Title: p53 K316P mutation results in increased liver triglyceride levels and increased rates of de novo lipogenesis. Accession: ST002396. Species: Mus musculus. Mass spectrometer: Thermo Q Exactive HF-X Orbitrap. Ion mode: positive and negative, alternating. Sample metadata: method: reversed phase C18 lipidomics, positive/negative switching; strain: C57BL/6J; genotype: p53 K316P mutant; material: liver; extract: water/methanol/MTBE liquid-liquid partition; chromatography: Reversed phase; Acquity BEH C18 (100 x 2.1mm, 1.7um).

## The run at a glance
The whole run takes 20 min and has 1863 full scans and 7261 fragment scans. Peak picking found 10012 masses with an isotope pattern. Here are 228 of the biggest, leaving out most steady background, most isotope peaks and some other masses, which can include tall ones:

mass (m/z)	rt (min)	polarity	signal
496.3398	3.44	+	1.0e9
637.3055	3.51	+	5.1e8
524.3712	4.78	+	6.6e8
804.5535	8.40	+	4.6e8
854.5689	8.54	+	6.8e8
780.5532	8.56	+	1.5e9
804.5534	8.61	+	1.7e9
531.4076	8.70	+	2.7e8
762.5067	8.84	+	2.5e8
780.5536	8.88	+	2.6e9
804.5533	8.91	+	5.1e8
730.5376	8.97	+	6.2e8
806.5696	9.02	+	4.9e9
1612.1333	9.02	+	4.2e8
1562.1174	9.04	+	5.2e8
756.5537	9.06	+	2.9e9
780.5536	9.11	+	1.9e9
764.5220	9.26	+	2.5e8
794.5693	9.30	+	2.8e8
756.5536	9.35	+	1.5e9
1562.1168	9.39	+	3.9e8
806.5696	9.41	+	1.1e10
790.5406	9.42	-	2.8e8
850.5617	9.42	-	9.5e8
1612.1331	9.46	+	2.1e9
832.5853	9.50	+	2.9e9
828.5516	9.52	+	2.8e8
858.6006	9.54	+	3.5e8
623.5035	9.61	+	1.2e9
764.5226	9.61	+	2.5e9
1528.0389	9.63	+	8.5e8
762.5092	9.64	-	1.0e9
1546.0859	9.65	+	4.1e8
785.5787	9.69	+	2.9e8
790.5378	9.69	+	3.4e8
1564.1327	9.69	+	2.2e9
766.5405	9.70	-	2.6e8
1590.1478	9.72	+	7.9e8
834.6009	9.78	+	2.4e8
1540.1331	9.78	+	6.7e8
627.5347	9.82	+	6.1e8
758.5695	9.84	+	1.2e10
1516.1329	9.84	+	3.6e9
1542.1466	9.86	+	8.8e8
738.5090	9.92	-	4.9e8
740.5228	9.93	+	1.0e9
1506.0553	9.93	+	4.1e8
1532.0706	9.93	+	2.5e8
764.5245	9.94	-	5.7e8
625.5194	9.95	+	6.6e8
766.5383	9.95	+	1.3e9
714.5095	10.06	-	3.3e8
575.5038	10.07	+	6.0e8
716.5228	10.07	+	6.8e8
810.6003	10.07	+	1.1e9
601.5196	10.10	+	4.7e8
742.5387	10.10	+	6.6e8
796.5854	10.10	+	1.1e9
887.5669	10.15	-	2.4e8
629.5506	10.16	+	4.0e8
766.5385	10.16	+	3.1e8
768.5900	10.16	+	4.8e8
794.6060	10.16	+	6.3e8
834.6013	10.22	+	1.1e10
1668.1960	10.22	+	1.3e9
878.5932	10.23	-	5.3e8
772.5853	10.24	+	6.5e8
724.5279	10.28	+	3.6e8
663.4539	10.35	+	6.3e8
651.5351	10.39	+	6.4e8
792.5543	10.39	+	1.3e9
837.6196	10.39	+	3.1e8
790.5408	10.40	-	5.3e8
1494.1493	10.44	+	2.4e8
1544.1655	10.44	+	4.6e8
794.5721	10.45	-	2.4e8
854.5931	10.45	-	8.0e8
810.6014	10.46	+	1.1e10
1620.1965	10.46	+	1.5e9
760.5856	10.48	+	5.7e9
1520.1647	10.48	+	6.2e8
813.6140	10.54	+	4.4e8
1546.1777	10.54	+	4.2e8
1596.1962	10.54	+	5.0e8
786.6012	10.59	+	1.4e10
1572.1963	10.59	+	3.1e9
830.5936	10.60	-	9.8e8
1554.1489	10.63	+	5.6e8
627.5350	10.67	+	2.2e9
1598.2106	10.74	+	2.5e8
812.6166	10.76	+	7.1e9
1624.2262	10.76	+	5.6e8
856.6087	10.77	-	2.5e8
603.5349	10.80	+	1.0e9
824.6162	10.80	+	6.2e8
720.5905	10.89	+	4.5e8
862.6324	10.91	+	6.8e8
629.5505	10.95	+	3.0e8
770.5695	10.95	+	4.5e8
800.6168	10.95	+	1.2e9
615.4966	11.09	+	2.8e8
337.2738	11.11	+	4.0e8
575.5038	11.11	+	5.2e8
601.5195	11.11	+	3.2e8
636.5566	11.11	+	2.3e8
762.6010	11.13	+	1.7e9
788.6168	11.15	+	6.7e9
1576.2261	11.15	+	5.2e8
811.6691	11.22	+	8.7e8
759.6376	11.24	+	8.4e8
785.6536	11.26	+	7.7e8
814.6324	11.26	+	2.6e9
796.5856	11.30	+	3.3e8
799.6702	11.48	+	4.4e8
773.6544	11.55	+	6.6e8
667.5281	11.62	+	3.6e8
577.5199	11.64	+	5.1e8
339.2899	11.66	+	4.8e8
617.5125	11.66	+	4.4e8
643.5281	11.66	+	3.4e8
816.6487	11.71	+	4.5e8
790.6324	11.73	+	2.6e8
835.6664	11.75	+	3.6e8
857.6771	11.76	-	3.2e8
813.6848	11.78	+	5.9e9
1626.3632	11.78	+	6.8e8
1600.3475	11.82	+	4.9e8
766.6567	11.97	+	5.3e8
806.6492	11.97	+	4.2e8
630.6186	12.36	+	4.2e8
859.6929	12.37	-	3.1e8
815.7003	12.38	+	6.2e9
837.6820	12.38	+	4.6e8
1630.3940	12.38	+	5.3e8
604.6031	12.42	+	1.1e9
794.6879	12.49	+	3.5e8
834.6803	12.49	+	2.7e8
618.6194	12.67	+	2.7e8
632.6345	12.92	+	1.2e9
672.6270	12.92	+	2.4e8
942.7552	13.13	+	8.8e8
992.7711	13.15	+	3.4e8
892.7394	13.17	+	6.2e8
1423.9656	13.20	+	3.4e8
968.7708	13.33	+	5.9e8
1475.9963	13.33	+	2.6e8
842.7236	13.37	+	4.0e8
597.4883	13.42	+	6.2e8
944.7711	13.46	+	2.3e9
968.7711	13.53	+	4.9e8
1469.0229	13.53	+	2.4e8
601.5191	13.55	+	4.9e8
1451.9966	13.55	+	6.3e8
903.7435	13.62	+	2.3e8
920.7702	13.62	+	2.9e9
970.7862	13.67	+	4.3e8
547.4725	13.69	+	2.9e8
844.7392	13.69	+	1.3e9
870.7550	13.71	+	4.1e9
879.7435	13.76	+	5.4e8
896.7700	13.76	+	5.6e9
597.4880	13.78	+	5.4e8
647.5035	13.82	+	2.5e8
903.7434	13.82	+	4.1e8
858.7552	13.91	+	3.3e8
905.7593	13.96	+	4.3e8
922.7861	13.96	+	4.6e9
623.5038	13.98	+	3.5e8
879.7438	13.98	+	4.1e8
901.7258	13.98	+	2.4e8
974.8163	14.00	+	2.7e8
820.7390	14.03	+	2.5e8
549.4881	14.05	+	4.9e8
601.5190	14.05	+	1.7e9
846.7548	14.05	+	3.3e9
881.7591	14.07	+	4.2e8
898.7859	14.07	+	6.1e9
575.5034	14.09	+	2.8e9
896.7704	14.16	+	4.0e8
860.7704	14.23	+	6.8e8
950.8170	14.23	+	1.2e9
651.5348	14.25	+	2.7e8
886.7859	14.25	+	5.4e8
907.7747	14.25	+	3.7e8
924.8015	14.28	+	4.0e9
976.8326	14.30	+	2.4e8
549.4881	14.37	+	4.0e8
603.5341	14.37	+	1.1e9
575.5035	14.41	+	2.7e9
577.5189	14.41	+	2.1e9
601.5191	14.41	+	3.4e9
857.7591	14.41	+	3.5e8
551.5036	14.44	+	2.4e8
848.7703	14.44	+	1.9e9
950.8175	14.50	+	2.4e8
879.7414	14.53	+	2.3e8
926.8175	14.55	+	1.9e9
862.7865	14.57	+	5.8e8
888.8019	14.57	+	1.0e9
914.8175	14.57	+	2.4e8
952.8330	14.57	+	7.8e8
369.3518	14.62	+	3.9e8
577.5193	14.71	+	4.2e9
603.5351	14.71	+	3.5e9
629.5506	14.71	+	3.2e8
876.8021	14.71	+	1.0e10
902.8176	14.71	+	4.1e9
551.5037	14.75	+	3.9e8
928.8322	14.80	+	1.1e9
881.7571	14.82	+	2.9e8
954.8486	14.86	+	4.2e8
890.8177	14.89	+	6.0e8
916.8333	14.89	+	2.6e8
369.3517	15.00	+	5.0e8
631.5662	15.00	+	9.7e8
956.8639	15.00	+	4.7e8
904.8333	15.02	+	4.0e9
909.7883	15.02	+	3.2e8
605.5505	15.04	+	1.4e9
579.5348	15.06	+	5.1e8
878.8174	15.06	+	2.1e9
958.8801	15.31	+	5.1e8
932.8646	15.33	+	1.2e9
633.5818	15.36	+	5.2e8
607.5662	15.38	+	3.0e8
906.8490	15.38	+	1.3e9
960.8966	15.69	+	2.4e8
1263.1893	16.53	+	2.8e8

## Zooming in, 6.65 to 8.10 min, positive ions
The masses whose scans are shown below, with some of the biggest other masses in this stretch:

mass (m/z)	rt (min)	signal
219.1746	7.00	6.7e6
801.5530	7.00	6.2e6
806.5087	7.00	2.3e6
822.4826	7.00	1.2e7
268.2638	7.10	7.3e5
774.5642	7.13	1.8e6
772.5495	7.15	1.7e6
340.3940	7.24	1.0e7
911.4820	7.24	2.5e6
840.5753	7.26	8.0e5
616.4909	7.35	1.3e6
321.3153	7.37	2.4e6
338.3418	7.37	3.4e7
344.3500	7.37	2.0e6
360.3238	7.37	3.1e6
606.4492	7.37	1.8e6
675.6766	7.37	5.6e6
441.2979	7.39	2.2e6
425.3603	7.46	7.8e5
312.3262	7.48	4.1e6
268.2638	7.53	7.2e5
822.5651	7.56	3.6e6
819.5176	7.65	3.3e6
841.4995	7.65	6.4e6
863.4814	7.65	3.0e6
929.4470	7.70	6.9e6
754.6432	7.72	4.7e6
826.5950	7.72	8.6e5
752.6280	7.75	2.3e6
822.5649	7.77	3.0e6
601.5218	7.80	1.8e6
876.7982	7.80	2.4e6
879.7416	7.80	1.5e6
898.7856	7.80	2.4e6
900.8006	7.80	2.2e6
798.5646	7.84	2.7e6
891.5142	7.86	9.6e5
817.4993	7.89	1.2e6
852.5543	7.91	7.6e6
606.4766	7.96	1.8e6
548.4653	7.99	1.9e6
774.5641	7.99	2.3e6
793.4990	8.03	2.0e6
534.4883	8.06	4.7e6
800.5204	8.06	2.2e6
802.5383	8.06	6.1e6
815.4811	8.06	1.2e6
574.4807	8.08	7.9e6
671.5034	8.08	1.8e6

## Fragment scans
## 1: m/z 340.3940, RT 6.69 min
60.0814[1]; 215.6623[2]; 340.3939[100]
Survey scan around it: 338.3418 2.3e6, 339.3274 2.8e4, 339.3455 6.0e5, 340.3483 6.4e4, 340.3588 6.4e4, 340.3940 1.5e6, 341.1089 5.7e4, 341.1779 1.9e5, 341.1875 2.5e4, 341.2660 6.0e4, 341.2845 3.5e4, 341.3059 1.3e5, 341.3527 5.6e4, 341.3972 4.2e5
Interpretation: Ion formula C23H50N+; adduct and structure open. A better scan would help confirm this.

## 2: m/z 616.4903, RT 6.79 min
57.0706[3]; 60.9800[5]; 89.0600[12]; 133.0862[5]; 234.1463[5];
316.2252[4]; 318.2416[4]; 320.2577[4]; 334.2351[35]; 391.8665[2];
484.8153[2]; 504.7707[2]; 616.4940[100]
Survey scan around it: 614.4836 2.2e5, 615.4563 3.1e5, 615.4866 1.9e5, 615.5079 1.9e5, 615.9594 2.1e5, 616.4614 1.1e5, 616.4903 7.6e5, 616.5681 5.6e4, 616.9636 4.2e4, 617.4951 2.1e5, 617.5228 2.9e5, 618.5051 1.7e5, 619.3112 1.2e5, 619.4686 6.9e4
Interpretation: By mass alone: 133.0862 C6H13O3+, 89.0600 C4H9O2+, 57.0706 C4H9+. Possible markers: 89.0600 (polyethylene glycol unit).

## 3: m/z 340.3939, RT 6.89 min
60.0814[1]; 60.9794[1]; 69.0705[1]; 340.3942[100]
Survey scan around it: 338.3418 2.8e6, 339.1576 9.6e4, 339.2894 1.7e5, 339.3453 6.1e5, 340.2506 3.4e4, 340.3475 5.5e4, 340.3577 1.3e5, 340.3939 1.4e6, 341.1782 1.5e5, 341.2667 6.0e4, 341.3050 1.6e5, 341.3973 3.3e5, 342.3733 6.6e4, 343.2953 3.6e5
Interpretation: Tentative composition C23H50N+.
Structure candidates for C23H50N [M]+, most likely first:
- trimethyl(4-octyldodecyl)azanium, CCCCCCCCC(CCCCCCCC)CCC[N+](C)(C)C 11%
- trimethyl(2-octyldodecyl)azanium, CCCCCCCCCCC(CCCCCCCC)C[N+](C)(C)C 4%
- none of these 85%
Peaks:
- 60.0814 C3H10N+
- 69.0705 C5H9+
- 340.3942 C23H50N+ (precursor)

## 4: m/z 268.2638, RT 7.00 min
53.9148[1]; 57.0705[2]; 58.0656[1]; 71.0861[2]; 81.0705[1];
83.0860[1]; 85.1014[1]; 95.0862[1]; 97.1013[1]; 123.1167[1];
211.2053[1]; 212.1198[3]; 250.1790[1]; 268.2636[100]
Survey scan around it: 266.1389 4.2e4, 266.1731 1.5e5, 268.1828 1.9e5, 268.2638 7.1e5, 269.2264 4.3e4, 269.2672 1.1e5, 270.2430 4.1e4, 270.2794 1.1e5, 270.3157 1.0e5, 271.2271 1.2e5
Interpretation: Ion formula C17H34NO+; adduct and structure open.
Peaks:
- 57.0705 C4H9+
- 58.0656 C3H8N+
- 71.0861 C5H11+ (loss of C12H23NO)
- 81.0705 C6H9+ (loss of C11H25NO)
- 83.0860 C6H11+ (loss of C11H23NO)
- 85.1014 C6H13+ (loss of C11H21NO)
- 95.0862 C7H11+ (loss of C10H23NO)
- 97.1013 C7H13+ (loss of C10H21NO)
- 123.1167 C9H15+ (loss of C8H19NO)
- 268.2636 C17H34NO+ (precursor)

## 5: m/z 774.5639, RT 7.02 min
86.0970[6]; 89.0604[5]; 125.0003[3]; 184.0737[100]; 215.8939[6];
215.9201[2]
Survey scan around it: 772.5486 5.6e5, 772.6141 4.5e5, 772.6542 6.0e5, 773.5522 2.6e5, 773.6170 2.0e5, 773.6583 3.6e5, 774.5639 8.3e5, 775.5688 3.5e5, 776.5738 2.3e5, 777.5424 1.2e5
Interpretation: Probably PC 34:2;O, C42H80NO9P, as [M+H]+.
Peaks:
- 86.0970 C5H12N+
- 184.0737 C5H15NO4P+

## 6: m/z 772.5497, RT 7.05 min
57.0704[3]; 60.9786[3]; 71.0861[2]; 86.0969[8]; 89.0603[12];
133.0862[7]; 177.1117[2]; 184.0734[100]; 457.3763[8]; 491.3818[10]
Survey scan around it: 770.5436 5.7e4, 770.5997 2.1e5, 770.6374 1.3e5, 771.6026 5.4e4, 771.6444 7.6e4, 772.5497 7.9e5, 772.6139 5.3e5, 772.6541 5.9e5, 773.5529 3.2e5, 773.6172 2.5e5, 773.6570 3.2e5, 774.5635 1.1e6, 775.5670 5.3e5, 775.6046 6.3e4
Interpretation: Probably PC 34:3;O, C42H78NO9P, as [M+H]+. A better scan would help confirm this. The spectrum may be mixed.
Peaks:
- 86.0969 C5H12N+
- 184.0734 C5H15NO4P+

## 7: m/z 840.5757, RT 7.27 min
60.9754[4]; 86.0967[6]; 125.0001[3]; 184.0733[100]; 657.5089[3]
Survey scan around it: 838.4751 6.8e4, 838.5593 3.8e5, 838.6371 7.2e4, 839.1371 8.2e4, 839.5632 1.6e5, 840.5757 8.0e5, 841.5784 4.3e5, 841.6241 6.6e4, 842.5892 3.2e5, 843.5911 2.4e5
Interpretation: A weak lead: PS 40:4, C46H82NO10P, [M+H]+. The call may need more than this one scan.
Peaks:
- 86.0967 C5H12N+
- 184.0733 C5H15NO4P+

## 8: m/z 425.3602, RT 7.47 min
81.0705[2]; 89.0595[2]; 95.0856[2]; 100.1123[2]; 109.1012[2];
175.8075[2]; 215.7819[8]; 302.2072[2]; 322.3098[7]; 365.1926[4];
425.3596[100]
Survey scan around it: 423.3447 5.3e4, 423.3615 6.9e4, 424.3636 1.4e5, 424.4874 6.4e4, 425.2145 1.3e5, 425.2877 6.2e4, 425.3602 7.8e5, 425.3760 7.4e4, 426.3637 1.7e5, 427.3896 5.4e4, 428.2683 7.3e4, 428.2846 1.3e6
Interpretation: By mass alone: 109.1012 C8H13+, 100.1123 C6H14N+, 95.0856 C7H11+, 89.0595 C4H9O2+, 81.0705 C6H9+. Possible markers: 89.0595 (polyethylene glycol unit).

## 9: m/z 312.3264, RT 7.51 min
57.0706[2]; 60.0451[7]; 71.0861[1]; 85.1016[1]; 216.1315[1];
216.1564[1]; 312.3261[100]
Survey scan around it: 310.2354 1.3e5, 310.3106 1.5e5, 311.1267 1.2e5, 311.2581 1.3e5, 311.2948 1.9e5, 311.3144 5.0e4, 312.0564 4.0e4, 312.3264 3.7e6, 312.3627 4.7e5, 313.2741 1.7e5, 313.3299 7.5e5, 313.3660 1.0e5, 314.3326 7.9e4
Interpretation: Tentatively N-octadecylacetamide, CCCCCCCCCCCCCCCCCCNC(C)=O or a related isomer (C20H41NO, [M+H]+).
Peaks:
- 57.0706 C4H9+
- 60.0451 C2H6NO+
- 71.0861 C5H11+
- 85.1016 C6H13+
- 312.3261 C20H42NO+ (precursor)

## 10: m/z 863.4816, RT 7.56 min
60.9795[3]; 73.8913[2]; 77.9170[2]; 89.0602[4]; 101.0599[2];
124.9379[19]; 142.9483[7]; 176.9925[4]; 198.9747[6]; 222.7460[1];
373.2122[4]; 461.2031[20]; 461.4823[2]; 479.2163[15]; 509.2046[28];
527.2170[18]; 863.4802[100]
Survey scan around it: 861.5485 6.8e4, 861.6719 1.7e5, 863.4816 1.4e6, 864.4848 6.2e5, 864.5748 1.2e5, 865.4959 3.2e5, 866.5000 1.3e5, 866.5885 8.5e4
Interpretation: By mass alone: 101.0599 C5H9O2+, 89.0602 C4H9O2+.

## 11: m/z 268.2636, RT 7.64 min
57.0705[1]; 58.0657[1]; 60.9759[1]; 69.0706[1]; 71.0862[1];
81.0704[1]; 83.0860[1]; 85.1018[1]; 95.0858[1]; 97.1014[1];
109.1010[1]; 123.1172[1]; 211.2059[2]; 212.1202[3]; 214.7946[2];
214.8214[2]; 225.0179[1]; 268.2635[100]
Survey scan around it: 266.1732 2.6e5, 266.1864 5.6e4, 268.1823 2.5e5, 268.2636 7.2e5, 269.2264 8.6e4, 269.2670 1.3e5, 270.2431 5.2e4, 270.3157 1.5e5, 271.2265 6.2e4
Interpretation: Ion formula C17H34NO+; adduct and structure open.
Peaks:
- 57.0705 C4H9+
- 58.0657 C3H8N+
- 69.0706 C5H9+ (loss of C12H25NO)
- 71.0862 C5H11+ (loss of C12H23NO)
- 81.0704 C6H9+ (loss of C11H25NO)
- 83.0860 C6H11+ (loss of C11H23NO)
- 85.1018 C6H13+ (loss of C11H21NO)
- 95.0858 C7H11+ (loss of C10H23NO)
- 97.1014 C7H13+ (loss of C10H21NO)
- 109.1010 C8H13+ (loss of C9H21NO)
- 123.1172 C9H15+ (loss of C8H19NO)
- 211.2059 C14H27O+ (loss of C3H7N)
- 268.2635 C17H34NO+ (precursor)

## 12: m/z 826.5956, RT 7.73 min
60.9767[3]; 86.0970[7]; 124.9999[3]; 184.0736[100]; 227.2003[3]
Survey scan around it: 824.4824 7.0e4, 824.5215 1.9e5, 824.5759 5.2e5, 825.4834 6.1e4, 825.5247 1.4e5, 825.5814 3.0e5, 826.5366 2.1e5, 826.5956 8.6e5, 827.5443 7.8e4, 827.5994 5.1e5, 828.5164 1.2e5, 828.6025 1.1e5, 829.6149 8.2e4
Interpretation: Probably PC 38:4;O, C46H84NO9P, as [M+H]+.
Peaks:
- 86.0970 C5H12N+
- 184.0736 C5H15NO4P+

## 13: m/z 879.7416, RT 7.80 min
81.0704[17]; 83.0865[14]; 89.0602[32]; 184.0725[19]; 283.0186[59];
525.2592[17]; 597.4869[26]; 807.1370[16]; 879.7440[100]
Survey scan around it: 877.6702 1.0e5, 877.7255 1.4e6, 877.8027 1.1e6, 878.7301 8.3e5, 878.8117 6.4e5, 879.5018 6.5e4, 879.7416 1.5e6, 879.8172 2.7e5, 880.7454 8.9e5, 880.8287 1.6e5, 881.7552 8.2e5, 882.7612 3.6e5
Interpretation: By mass alone: 89.0602 C4H9O2+, 83.0865 C6H11+, 81.0704 C6H9+. Possible markers: 89.0602 (polyethylene glycol unit).

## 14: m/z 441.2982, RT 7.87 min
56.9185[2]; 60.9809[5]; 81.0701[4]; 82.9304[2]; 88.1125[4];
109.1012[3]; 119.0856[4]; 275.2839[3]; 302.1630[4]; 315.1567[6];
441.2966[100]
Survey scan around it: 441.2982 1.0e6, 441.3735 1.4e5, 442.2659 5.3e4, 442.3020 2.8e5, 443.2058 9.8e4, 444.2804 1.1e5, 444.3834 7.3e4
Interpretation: Tentative composition C26H42NaO4+.

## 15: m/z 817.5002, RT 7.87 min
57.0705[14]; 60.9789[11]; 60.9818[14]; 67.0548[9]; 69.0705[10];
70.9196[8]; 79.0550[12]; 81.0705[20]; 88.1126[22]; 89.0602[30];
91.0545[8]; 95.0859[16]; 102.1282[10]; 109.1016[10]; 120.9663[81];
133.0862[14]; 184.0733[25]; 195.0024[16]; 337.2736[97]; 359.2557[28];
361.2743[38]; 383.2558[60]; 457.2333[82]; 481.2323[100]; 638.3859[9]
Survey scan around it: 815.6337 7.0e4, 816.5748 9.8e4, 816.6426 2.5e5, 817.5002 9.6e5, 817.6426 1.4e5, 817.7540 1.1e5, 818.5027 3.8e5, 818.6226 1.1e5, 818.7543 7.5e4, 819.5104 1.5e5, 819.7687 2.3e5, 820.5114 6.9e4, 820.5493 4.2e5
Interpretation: Tentative composition C44H75NaO10P+.
Peaks:
- 57.0705 C4H9+
- 67.0548 C5H7+
- 69.0705 C5H9+
- 79.0550 C6H7+
- 81.0705 C6H9+
- 91.0545 C7H7+
- 95.0859 C7H11+
- 109.1016 C8H13+
- 359.2557 C21H36NaO3+
- 361.2743 C23H37O3+
- 457.2333 C21H39NaO7P+
- 481.2323 C23H39NaO7P+

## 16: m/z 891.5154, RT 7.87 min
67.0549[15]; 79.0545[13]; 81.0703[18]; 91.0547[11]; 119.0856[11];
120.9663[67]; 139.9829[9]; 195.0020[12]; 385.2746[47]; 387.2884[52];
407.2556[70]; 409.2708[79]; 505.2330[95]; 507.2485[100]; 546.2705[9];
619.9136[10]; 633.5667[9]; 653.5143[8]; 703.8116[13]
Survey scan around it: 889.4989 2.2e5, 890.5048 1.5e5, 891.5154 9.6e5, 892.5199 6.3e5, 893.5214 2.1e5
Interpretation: Ion C50H77NaO10P+, likely [M+Na]+ of C50H77O10P; structure open. Likely class: Glycerophospholipids.
Peaks:
- 67.0549 C5H7+
- 79.0545 C6H7+
- 81.0703 C6H9+
- 91.0547 C7H7+
- 119.0856 C9H11+
- 385.2746 C25H37O3+
- 387.2884 C23H40NaO3+
- 505.2330 C25H39NaO7P+
- 507.2485 C25H41NaO7P+

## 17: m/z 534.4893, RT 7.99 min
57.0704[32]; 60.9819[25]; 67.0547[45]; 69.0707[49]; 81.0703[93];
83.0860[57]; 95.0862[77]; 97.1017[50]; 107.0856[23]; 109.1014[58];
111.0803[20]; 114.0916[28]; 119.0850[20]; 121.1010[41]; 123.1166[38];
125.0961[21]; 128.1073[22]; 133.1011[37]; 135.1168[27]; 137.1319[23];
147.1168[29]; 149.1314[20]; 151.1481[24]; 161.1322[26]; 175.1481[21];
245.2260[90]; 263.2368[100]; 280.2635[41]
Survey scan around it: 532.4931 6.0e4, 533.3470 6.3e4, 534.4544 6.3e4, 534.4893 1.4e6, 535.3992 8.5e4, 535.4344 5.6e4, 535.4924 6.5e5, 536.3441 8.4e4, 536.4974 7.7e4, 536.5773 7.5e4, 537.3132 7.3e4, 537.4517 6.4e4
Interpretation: By mass alone: 151.1481 C11H19+, 147.1168 C11H15+, 135.1168 C10H15+, 133.1011 C10H13+, 128.1073 C7H14NO+, 123.1166 C9H15+, 121.1010 C9H13+, 114.0916 C6H12NO+, 109.1014 C8H13+, 107.0856 C8H11+, 97.1017 C7H13+, 95.0862 C7H11+, 83.0860 C6H11+, 81.0703 C6H9+, 69.0707 C5H9+, 67.0547 C5H7+, 57.0704 C4H9+.

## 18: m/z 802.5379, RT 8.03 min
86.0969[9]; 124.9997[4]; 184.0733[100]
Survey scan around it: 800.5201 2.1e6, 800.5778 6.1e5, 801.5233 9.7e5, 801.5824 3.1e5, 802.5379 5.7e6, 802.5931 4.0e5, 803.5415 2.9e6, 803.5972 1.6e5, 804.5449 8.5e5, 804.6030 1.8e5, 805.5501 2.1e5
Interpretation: Ion C46H77NO8P+, likely [M+H]+ of C46H76NO8P; structure open.
Peaks:
- 86.0969 C5H12N+
- 184.0733 C5H15NO4P+

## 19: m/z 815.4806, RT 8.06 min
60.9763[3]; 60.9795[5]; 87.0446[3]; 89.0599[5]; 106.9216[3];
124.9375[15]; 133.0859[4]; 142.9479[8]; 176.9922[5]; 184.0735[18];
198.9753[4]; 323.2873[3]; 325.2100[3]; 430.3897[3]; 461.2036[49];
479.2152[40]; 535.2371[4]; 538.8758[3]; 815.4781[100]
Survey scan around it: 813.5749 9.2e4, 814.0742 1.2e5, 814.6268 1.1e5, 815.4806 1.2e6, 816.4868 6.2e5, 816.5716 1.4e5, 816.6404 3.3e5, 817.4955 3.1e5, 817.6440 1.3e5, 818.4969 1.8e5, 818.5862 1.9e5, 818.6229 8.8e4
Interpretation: By mass alone: 89.0599 C4H9O2+, 87.0446 C4H7O2+.

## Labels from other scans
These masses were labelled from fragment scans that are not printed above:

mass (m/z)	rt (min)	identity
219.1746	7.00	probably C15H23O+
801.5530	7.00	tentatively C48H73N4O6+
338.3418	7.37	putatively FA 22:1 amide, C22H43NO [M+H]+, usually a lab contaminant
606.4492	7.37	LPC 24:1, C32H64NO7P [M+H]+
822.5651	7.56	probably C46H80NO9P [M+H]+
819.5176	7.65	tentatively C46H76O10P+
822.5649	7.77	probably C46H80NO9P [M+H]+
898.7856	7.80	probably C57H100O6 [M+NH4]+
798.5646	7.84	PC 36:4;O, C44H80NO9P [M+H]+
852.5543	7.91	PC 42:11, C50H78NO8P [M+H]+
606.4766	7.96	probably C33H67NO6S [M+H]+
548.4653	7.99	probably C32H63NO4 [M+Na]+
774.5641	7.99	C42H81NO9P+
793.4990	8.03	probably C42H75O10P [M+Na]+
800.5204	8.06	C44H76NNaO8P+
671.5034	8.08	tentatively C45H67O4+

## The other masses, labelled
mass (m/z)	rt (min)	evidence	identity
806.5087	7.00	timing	probably [M+Na]+ of the molecule that gives 801.5530 (tentatively C48H69N3O6)
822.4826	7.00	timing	probably [M+K]+ of the molecule that gives 801.5530 (tentatively C48H69N3O6)
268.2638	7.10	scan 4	C17H34NO+
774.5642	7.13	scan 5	likely PC 34:2;O, C42H80NO9P [M+H]+
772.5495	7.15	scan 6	likely PC 34:3;O, C42H78NO9P [M+H]+ (the spectrum may be mixed)
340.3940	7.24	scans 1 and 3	probably C23H50N+
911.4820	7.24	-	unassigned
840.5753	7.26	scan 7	tentatively PS 40:4, C46H82NO10P [M+H]+
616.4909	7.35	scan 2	unassigned
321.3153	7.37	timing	probably [M+H-NH3]+ of the molecule that gives 338.3418 (putatively FA 22:1 amide), usually a lab contaminant
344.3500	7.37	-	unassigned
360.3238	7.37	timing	probably [M+Na]+ of the molecule that gives 338.3418 (putatively FA 22:1 amide), usually a lab contaminant
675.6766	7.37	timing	probably [2M+H]+ of the molecule that gives 338.3418 (putatively FA 22:1 amide), usually a lab contaminant
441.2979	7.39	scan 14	tentatively C26H42NaO4+
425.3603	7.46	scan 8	unassigned
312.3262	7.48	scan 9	tentatively N-octadecylacetamide or an isomer, C20H41NO [M+H]+
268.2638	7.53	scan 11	C17H34NO+
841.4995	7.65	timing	probably [M+Na]+ of the molecule that gives 819.5176 (tentatively C46H75O10P)
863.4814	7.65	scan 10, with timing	probably [M+2Na-H]+ of the molecule that gives 819.5176 (tentatively C46H75O10P)
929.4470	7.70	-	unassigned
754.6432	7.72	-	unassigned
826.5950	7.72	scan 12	likely PC 38:4;O, C46H84NO9P [M+H]+
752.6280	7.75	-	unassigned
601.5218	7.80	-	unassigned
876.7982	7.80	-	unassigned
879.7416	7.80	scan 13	unassigned
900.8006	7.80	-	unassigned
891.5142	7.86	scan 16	probably C50H77O10P [M+Na]+
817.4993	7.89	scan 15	tentatively C44H75NaO10P+
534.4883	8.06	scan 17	unassigned
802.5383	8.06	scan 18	probably C46H76NO8P [M+H]+
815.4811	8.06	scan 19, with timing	probably [M+2Na-H]+ of the molecule that gives 793.4990 (C42H75O10P)
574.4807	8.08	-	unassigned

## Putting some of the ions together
- At 7.00 min, 3 masses probably come from one molecule, C48H69N3O6: 801.5530 [M+NH4]+, 806.5087 [M+Na]+ and 822.4826 [M+K]+.
- At 7.37 min, 4 masses probably come from one molecule, putatively FA 22:1 amide (C22H43NO), usually a lab contaminant: 338.3418 [M+H]+, 360.3238 [M+Na]+, 675.6766 [2M+H]+ and 321.3153 [M+H-NH3]+.
- At 7.65 min, 3 masses probably come from one molecule, C46H75O10P: 819.5176 [M+H]+, 841.4995 [M+Na]+ and 863.4814 [M+2Na-H]+.
- At 8.03 min, 2 masses probably come from one molecule, C42H75O10P: 793.4990 [M+Na]+ and 815.4811 [M+2Na-H]+.